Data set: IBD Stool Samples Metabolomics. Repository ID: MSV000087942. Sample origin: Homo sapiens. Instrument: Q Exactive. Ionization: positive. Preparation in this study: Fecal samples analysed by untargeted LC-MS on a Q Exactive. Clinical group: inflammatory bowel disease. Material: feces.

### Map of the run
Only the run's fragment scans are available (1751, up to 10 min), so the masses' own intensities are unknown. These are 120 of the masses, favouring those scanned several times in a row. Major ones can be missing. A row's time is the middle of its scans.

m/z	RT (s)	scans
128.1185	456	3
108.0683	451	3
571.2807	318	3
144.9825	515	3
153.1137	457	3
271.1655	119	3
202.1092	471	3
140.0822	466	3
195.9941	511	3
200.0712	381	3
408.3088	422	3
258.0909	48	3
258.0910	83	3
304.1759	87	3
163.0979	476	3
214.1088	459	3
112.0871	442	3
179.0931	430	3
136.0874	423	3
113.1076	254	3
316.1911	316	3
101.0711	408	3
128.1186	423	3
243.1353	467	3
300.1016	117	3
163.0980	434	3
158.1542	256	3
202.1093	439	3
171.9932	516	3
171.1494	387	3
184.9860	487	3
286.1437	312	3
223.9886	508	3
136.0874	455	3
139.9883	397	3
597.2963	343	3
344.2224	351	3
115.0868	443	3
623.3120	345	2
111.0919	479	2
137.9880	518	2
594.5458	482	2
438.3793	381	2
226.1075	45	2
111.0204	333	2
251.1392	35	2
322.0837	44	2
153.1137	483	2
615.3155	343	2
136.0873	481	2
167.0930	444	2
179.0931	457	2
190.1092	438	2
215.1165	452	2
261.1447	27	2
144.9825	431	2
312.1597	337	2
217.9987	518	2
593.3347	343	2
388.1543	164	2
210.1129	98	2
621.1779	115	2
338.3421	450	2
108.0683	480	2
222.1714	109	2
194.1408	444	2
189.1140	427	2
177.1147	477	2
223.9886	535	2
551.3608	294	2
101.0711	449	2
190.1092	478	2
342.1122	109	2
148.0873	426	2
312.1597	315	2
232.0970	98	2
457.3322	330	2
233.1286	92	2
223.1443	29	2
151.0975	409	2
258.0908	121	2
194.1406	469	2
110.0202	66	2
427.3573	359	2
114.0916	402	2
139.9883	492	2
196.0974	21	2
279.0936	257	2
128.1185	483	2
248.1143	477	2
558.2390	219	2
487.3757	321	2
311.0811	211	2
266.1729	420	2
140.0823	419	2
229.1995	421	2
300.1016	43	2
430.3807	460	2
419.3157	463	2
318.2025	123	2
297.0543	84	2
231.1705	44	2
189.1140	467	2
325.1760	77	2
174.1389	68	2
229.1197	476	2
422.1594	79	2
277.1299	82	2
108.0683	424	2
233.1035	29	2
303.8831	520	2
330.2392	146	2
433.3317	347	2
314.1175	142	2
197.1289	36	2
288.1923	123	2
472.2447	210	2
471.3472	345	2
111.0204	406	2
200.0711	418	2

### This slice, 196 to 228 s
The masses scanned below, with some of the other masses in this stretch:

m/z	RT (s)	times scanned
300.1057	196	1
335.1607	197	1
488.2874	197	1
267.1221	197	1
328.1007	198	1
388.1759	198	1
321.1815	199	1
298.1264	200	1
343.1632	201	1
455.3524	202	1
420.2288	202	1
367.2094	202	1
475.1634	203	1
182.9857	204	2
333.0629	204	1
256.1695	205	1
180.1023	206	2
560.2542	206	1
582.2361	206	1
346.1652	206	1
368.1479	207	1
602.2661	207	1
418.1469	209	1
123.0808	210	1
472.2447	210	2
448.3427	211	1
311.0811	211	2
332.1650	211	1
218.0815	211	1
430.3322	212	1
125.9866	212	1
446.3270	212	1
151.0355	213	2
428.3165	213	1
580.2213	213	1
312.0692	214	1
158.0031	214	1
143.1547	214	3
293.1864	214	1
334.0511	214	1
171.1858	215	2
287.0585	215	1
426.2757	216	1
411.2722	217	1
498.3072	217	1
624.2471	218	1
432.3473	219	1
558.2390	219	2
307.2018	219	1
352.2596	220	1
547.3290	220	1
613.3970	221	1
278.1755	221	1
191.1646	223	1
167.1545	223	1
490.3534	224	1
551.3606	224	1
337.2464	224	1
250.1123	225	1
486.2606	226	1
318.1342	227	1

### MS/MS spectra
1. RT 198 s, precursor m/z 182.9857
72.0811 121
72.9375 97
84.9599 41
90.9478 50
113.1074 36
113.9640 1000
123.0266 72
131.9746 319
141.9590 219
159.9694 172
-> Likely inorganic or metal-containing ion.

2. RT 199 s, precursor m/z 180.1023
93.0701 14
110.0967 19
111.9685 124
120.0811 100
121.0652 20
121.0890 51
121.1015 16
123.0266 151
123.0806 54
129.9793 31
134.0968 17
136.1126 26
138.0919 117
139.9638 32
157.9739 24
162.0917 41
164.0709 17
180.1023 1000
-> Best ion formula, uncertain: C10H14NO2+.
Assigned peaks: m/z 93.0701 C7H9+ (C3H5NO2 lost); m/z 110.0967 C7H12N+ (C3H2O2 lost); m/z 120.0811 C8H10N+ (C2H4O2 lost); m/z 121.0652 C8H9O+ (C2H5NO lost); m/z 121.0890 C8H11N+•; m/z 121.1015 C9H13+ (CHNO2 lost); m/z 123.0806 C8H11O+ (C2H3NO lost); m/z 134.0968 C9H12N+ (CH2O2 lost); m/z 136.1126 C9H14N+ (CO2 lost); m/z 138.0919 C8H12NO+ (C2H2O lost); m/z 162.0917 C10H12NO+ (H2O lost); m/z 164.0709 C9H10NO2+ (CH4 lost); m/z 180.1023 C10H14NO2+ (precursor)

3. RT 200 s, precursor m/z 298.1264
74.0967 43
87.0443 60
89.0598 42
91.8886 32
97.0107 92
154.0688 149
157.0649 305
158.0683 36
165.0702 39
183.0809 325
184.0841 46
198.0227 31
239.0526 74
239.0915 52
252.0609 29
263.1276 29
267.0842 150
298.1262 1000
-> [M+H]+ of C18H19NOS; best candidate, uncertain: Duloxetine, CNCCC(Oc1cccc2ccccc12)c1cccs1. Class: Naphthalenes.
Chance of each structure for C18H19NOS [M+H]+: Duloxetine, CNCCC(Oc1cccc2ccccc12)c1cccs1 0.58; 1-[3-(methylamino)-1-thiophen-2-ylpropyl]naphthalen-2-ol, CNCCC(c1cccs1)c1c(O)ccc2ccccc12 0.07; 4-[3-(methylamino)-1-thiophen-2-ylpropyl]naphthalen-1-ol, CNCCC(c1cccs1)c1ccc(O)c2ccccc12 0.05; 2-[3-(methylamino)-1-thiophen-2-ylpropyl]naphthalen-1-ol, CNCCC(c1cccs1)c1ccc2ccccc2c1O 0.05; something else 0.25
Assigned peaks: m/z 74.0967 C4H12N+; m/z 97.0107 C5H5S+; m/z 154.0688 C8H12NS+; m/z 157.0649 C11H9O+; m/z 165.0702 C13H9+; m/z 183.0809 C13H11O+; m/z 239.0526 C15H11OS+ (C3H9N lost); m/z 267.0842 C17H15OS+ (CH5N lost); m/z 298.1262 C18H20NOS+ (precursor)

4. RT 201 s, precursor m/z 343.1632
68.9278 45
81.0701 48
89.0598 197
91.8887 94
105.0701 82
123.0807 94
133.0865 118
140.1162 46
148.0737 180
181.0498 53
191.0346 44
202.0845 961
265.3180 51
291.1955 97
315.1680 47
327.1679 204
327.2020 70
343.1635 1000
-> Composition C17H24N2NaO4+; not identified further.
Assigned peaks: m/z 81.0701 C6H9+; m/z 105.0701 C8H9+; m/z 123.0807 C8H11O+; m/z 148.0737 C7H11NNaO+; m/z 181.0498 C9H9O4+; m/z 191.0346 C10H7O4+; m/z 202.0845 C10H13NNaO2+; m/z 315.1680 C16H24N2NaO3+ (CO lost); m/z 343.1635 C17H24N2NaO4+ (precursor)

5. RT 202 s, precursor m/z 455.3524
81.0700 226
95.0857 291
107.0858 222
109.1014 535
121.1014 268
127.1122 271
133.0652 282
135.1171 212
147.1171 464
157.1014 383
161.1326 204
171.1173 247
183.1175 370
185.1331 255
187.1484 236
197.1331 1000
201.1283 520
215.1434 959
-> Composition C30H47O3+; not identified further.
Assigned peaks: m/z 81.0700 C6H9+; m/z 95.0857 C7H11+; m/z 107.0858 C8H11+; m/z 109.1014 C8H13+; m/z 121.1014 C9H13+; m/z 127.1122 C8H15O+; m/z 133.0652 C9H9O+; m/z 135.1171 C10H15+; m/z 147.1171 C11H15+; m/z 157.1014 C12H13+; m/z 161.1326 C12H17+; m/z 171.1173 C13H15+; m/z 183.1175 C14H15+; m/z 185.1331 C14H17+; m/z 187.1484 C14H19+; m/z 197.1331 C15H17+; m/z 201.1283 C14H17O+; m/z 215.1434 C15H19O+

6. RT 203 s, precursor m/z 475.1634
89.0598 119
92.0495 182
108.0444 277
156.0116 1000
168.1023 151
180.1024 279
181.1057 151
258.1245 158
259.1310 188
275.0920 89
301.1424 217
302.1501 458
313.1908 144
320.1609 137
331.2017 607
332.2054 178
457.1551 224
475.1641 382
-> By mass alone: 168.1023 C9H14NO2+, 108.0444 C6H6NO+, 92.0495 C6H6N+, 89.0598 C4H9O2+.

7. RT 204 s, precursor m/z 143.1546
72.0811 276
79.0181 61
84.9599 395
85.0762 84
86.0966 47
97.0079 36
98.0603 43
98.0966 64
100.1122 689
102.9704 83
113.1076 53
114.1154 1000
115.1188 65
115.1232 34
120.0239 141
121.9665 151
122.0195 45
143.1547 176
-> C8H19N2+; most likely C8H18N2 as [M+H]+. No structure assigned.
Assigned peaks: m/z 72.0811 C4H10N+ (C4H9N lost); m/z 85.0762 C4H9N2+ (C4H10 lost); m/z 86.0966 C5H12N+ (C3H7N lost); m/z 98.0966 C6H12N+ (C2H7N lost); m/z 100.1122 C6H14N+ (C2H5N lost); m/z 113.1076 C6H13N2+ (C2H6 lost); m/z 143.1547 C8H19N2+ (precursor)

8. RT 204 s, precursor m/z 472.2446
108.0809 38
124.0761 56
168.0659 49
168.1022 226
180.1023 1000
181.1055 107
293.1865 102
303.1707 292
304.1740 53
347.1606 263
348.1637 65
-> Best ion formula, uncertain: C25H34N3O6+.
Assigned peaks: m/z 124.0761 C7H10NO+; m/z 168.0659 C8H10NO3+; m/z 168.1022 C9H14NO2+; m/z 180.1023 C10H14NO2+; m/z 293.1865 C16H25N2O3+; m/z 303.1707 C17H23N2O3+; m/z 347.1606 C18H23N2O5+

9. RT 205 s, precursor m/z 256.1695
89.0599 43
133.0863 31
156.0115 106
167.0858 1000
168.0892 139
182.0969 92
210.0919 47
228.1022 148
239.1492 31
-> Composition C17H22NO+; not identified further. Class: Benzene and substituted derivatives.
Assigned peaks: m/z 167.0858 C13H11+ (C4H11NO lost); m/z 182.0969 C13H12N+ (C4H10O lost)

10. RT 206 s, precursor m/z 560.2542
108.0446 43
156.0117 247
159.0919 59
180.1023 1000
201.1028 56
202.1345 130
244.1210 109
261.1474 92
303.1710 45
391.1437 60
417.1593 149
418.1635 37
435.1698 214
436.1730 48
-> By mass alone: 159.0919 C10H11N2+. Ranked ion formulas (unconfirmed): C27H38N5O6S+, score 0.08.

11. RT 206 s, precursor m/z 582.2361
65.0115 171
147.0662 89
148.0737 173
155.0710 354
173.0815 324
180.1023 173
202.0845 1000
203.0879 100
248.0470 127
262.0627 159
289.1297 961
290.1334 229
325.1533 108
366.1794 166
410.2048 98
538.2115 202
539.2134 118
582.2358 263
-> By mass alone: 173.0815 C8H13O4+, 155.0710 C8H11O3+.

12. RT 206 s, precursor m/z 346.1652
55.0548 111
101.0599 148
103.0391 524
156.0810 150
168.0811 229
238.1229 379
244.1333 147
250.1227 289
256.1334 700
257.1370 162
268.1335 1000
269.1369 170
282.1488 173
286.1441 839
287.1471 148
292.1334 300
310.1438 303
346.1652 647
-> C19H24NO5+; most likely C19H23NO5 as [M+H]+. No structure assigned.
Assigned peaks: m/z 55.0548 C4H7+; m/z 101.0599 C5H9O2+; m/z 103.0391 C4H7O3+; m/z 156.0810 C11H10N+; m/z 168.0811 C12H10N+; m/z 238.1229 C16H16NO+; m/z 244.1333 C15H18NO2+; m/z 250.1227 C17H16NO+; m/z 256.1334 C16H18NO2+ (C3H6O3 lost); m/z 268.1335 C17H18NO2+ (C2H6O3 lost); m/z 282.1488 C18H20NO2+ (CH2O2 + H2O lost); m/z 286.1441 C17H20NO3+ (C2H4O2 lost); m/z 292.1334 C19H18NO2+ (3 H2O lost); m/z 310.1438 C19H20NO3+ (2 H2O lost); m/z 346.1652 C19H24NO5+ (precursor)

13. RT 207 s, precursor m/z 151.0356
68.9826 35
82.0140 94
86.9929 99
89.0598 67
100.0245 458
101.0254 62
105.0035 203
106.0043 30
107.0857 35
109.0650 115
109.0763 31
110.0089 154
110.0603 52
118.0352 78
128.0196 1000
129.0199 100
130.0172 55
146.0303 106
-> Reads as magnesium adduct ion (MgC5H7N2O2+).

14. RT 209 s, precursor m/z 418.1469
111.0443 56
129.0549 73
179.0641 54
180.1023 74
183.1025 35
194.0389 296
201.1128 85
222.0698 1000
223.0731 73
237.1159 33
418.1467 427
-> By mass alone: 129.0549 C6H9O3+, 111.0443 C6H7O2+.

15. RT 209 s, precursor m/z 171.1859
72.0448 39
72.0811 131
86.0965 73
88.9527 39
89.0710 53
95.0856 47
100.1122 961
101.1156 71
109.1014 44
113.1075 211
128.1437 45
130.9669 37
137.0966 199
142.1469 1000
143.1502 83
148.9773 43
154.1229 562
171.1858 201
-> C10H23N2+; most likely C10H22N2 as [M+H]+. No structure assigned.
Chance of each structure for C10H22N2 [M+H]+: N,N,N',N'-tetraethylethene-1,2-diamine, CCN(C=CN(CC)CC)CC 0.17; something else 0.83
Assigned peaks: m/z 72.0811 C4H10N+ (C6H13N lost); m/z 86.0965 C5H12N+ (C5H11N lost); m/z 100.1122 C6H14N+ (C4H9N lost); m/z 113.1075 C6H13N2+ (C4H10 lost); m/z 128.1437 C8H18N+ (C2H5N lost); m/z 171.1858 C10H23N2+ (precursor)

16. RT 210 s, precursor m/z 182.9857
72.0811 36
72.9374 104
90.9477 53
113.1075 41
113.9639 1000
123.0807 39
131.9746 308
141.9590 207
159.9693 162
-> Likely inorganic or metal-containing ion.

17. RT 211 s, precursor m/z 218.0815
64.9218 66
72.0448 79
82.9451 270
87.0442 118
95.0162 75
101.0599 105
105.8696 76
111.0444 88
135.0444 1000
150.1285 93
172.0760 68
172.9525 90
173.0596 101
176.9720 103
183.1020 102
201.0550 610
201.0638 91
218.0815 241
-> Composition C12H12NO3+; not identified further.
Assigned peaks: m/z 72.0448 C3H6NO+; m/z 87.0442 C4H7O2+; m/z 111.0444 C6H7O2+; m/z 135.0444 C8H7O2+ (C4H5NO lost); m/z 172.0760 C11H10NO+ (CH2O2 lost); m/z 173.0596 C11H9O2+ (CH3NO lost); m/z 201.0550 C12H9O3+ (NH3 lost); m/z 218.0815 C12H12NO3+ (precursor)

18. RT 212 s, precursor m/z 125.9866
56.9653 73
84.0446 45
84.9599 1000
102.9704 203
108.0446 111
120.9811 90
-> Reads as calcium adduct ion (CaC3H4NO2+).

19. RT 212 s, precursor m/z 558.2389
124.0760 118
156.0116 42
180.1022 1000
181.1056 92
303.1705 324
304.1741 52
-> By mass alone: 124.0760 C7H10NO+.

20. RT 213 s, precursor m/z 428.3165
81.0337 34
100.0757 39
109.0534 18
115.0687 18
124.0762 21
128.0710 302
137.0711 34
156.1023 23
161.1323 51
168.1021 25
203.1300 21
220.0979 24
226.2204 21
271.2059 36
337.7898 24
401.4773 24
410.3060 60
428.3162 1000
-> Composition C27H42NO3+; not identified further.
Assigned peaks: m/z 81.0337 C5H5O+; m/z 100.0757 C5H10NO+; m/z 124.0762 C7H10NO+; m/z 128.0710 C6H10NO2+; m/z 156.1023 C8H14NO2+; m/z 161.1323 C12H17+; m/z 168.1021 C9H14NO2+; m/z 220.0979 C12H14NO3+; m/z 271.2059 C19H27O+; m/z 410.3060 C27H40NO2+ (H2O lost); m/z 428.3162 C27H42NO3+ (precursor)

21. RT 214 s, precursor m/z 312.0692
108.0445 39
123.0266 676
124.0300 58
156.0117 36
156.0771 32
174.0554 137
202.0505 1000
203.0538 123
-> C17H14NO3S+; most likely C17H13NO3S as [M+H]+. No structure assigned.
Assigned peaks: m/z 123.0266 C7H7S+; m/z 174.0554 C10H8NO2+; m/z 202.0505 C11H8NO3+

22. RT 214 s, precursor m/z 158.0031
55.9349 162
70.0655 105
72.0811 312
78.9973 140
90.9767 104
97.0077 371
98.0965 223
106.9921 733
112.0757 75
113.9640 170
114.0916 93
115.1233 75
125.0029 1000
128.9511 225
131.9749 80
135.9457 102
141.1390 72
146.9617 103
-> Unknown.

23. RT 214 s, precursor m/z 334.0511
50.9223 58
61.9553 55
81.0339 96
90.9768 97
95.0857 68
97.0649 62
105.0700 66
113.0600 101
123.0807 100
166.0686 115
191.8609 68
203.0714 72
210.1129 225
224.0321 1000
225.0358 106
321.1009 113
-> Comes out with scan 21, and the two masses fit one molecule, C17H13NO3S, as [M+H]+ there and [M+Na]+ here. The ion is then C17H13NNaO3S+.
Assigned peaks: m/z 81.0339 C5H5O+; m/z 105.0700 C8H9+; m/z 203.0714 C12H11O3+; m/z 224.0321 C11H7NNaO3+

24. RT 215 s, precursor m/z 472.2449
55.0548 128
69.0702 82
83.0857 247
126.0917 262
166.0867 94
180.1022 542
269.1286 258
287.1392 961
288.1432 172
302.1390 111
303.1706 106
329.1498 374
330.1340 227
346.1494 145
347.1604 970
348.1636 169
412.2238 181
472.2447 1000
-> C25H34N3O6+; most likely C25H33N3O6 as [M+H]+. No structure assigned. Class: Tetrapyrroles and derivatives.
Assigned peaks: m/z 55.0548 C4H7+; m/z 69.0702 C5H9+; m/z 83.0857 C6H11+; m/z 126.0917 C7H12NO+; m/z 166.0867 C9H12NO2+; m/z 180.1022 C10H14NO2+; m/z 269.1286 C16H17N2O2+; m/z 287.1392 C16H19N2O3+; m/z 302.1390 C17H20NO4+; m/z 303.1706 C17H23N2O3+; m/z 329.1498 C18H21N2O4+; m/z 330.1340 C18H20NO5+; m/z 347.1604 C18H23N2O5+; m/z 412.2238 C23H30N3O4+ (C2H4O2 lost); m/z 472.2447 C25H34N3O6+ (precursor)

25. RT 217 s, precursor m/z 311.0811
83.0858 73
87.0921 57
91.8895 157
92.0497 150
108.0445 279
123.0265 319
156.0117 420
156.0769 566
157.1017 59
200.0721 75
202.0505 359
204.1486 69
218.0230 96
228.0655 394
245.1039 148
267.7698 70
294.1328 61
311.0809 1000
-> Likely Sulfadimethoxine, COc1cc(NS(=O)(=O)c2ccc(N)cc2)nc(OC)n1 (C12H14N4O4S, [M+H]+). Class: Benzene and substituted derivatives.
Chance of each structure for C12H14N4O4S [M+H]+: Sulfadimethoxine, COc1cc(NS(=O)(=O)c2ccc(N)cc2)nc(OC)n1 0.84; sulphamoprine, COc1cc(OC)nc(NS(=O)(=O)c2ccc(N)cc2)n1 0.07; Sulfadoxine, COc1ncnc(NS(=O)(=O)c2ccc(N)cc2)c1OC 0.05; something else 0.04
Assigned peaks: m/z 83.0858 C6H11+; m/z 87.0921 C4H11N2+; m/z 92.0497 C6H6N+ (piece *c1ccc(N)cc1); m/z 108.0445 C6H6NO+; m/z 123.0265 C7H7S+; m/z 156.0117 C6H6NO2S+ (piece *S(=O)(=O)c1ccc(N)cc1); m/z 156.0769 C6H10N3O2+ (piece *Nc1cc(OC)nc(OC)n1); m/z 200.0721 C7H12N4OS+•; m/z 202.0505 C11H8NO3+; m/z 218.0230 C6H8N3O4S+ (piece *S(=O)(=O)Nc1cc(OC)nc(OC)n1); m/z 228.0655 C11H8N4O2+•; m/z 245.1039 C12H13N4O2+ (H2O2S lost); m/z 311.0809 C12H15N4O4S+ (precursor)

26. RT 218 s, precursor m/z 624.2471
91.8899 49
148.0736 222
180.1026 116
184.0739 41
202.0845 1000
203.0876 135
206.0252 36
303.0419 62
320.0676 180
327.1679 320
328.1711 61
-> Best ion formula, uncertain: C29H37F3N5O5S+.

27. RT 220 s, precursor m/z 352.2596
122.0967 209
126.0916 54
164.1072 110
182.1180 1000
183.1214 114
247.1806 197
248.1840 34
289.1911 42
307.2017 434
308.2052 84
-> Best ion formula, uncertain: C19H34N3O3+.
Assigned peaks: m/z 122.0967 C8H12N+; m/z 126.0916 C7H12NO+; m/z 164.1072 C10H14NO+; m/z 182.1180 C10H16NO2+; m/z 247.1806 C15H23N2O+; m/z 289.1911 C17H25N2O2+; m/z 307.2017 C17H27N2O3+ (C2H7N lost)

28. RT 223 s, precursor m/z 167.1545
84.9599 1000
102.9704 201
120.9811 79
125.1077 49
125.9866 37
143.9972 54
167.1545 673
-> Best ion formula, uncertain: C10H19N2+. This spectrum alone may not be enough to confirm it. Some main peaks are unassigned, so the spectrum may be mixed.

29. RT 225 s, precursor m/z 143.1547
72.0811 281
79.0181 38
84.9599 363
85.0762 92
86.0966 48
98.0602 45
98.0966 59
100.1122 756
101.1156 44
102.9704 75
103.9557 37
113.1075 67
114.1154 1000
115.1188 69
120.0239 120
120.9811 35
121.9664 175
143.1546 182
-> C8H19N2+; most likely C8H18N2 as [M+H]+. No structure assigned.
Assigned peaks: m/z 72.0811 C4H10N+ (C4H9N lost); m/z 85.0762 C4H9N2+ (C4H10 lost); m/z 86.0966 C5H12N+ (C3H7N lost); m/z 98.0966 C6H12N+ (C2H7N lost); m/z 100.1122 C6H14N+ (C2H5N lost); m/z 113.1075 C6H13N2+ (C2H6 lost); m/z 143.1546 C8H19N2+ (precursor)

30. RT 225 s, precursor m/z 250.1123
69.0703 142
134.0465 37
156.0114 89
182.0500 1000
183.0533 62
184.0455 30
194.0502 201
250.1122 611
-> Composition C11H16N5S+; not identified further.
Assigned peaks: m/z 69.0703 C5H9+; m/z 182.0500 C6H8N5S+ (C5H8 lost); m/z 194.0502 C7H8N5S+ (C4H8 lost); m/z 250.1122 C11H16N5S+ (precursor)

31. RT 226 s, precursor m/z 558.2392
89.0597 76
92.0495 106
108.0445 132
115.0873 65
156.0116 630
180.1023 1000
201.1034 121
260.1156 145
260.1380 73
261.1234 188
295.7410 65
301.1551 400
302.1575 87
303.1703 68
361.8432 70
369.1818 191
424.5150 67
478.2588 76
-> By mass alone: 115.0873 C5H11N2O+, 108.0445 C6H6NO+, 92.0495 C6H6N+, 89.0597 C4H9O2+.

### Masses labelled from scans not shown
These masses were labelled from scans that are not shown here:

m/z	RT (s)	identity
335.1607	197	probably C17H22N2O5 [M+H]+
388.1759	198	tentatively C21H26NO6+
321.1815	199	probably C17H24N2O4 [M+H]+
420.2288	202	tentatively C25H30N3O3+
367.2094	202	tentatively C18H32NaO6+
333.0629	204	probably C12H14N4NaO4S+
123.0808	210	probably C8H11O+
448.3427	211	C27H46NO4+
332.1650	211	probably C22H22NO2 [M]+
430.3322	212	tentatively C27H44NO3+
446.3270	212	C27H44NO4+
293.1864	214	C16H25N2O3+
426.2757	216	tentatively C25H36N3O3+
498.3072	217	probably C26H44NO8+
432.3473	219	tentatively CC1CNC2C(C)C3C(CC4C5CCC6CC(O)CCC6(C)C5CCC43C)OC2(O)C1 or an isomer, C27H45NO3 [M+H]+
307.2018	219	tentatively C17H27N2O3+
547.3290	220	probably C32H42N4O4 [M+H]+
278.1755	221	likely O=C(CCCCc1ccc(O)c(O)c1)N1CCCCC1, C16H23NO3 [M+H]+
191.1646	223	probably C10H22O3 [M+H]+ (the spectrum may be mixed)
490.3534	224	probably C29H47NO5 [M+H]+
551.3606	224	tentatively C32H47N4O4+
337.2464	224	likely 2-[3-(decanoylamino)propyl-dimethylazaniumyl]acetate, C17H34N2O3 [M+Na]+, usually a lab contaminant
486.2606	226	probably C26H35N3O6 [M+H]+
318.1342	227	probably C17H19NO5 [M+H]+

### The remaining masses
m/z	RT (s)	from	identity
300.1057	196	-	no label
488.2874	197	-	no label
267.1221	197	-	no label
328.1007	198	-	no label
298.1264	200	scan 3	tentatively Duloxetine, C18H19NOS [M+H]+
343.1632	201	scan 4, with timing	probably [M+Na]+ of the molecule that gives 321.1815 (C17H24N2O4)
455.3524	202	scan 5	C30H47O3+
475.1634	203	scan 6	no label
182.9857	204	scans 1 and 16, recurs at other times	probably an inorganic or metal-containing ion (perhaps background, or a peak's tail)
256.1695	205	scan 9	C17H22NO+
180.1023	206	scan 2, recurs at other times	tentatively C10H14NO2+ (perhaps background, or a peak's tail)
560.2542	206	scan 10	no label
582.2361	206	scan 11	no label
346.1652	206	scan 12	probably C19H23NO5 [M+H]+
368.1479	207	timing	probably [M+Na]+ of the molecule that gives 346.1652 (C19H23NO5)
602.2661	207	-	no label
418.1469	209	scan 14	no label
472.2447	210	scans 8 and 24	probably C25H33N3O6 [M+H]+
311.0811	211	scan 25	likely Sulfadimethoxine, C12H14N4O4S [M+H]+, often an added standard
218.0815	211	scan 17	C12H12NO3+
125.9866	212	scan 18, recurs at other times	probably a calcium adduct ion (perhaps background, or a peak's tail)
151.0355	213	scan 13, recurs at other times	probably a magnesium adduct ion (perhaps background, or a peak's tail)
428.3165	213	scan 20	C27H42NO3+
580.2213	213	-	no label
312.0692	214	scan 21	probably C17H13NO3S [M+H]+
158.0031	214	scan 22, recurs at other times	no label (perhaps background, or a peak's tail)
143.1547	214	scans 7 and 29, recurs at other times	probably C8H18N2 [M+H]+ (perhaps background, or a peak's tail)
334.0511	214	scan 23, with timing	probably [M+Na]+ of the molecule that gives 312.0692 (C17H13NO3S)
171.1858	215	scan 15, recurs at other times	probably C10H22N2 [M+H]+ (perhaps background, or a peak's tail)
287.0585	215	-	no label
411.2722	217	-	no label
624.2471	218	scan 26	tentatively C29H37F3N5O5S+
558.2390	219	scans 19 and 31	no label
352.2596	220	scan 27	tentatively C19H34N3O3+
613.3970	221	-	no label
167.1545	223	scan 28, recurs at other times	tentatively C10H19N2+ (the spectrum may be mixed) (perhaps background, or a peak's tail)
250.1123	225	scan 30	C11H16N5S+

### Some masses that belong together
- At 199 s, 2 masses probably come from one molecule, C17H24N2O4: 321.1815 [M+H]+ and 343.1632 [M+Na]+.
- At 206 s, 2 masses probably come from one molecule, C19H23NO5: 346.1652 [M+H]+ and 368.1479 [M+Na]+.
- At 214 s, 2 masses probably come from one molecule, C17H13NO3S: 312.0692 [M+H]+ and 334.0511 [M+Na]+.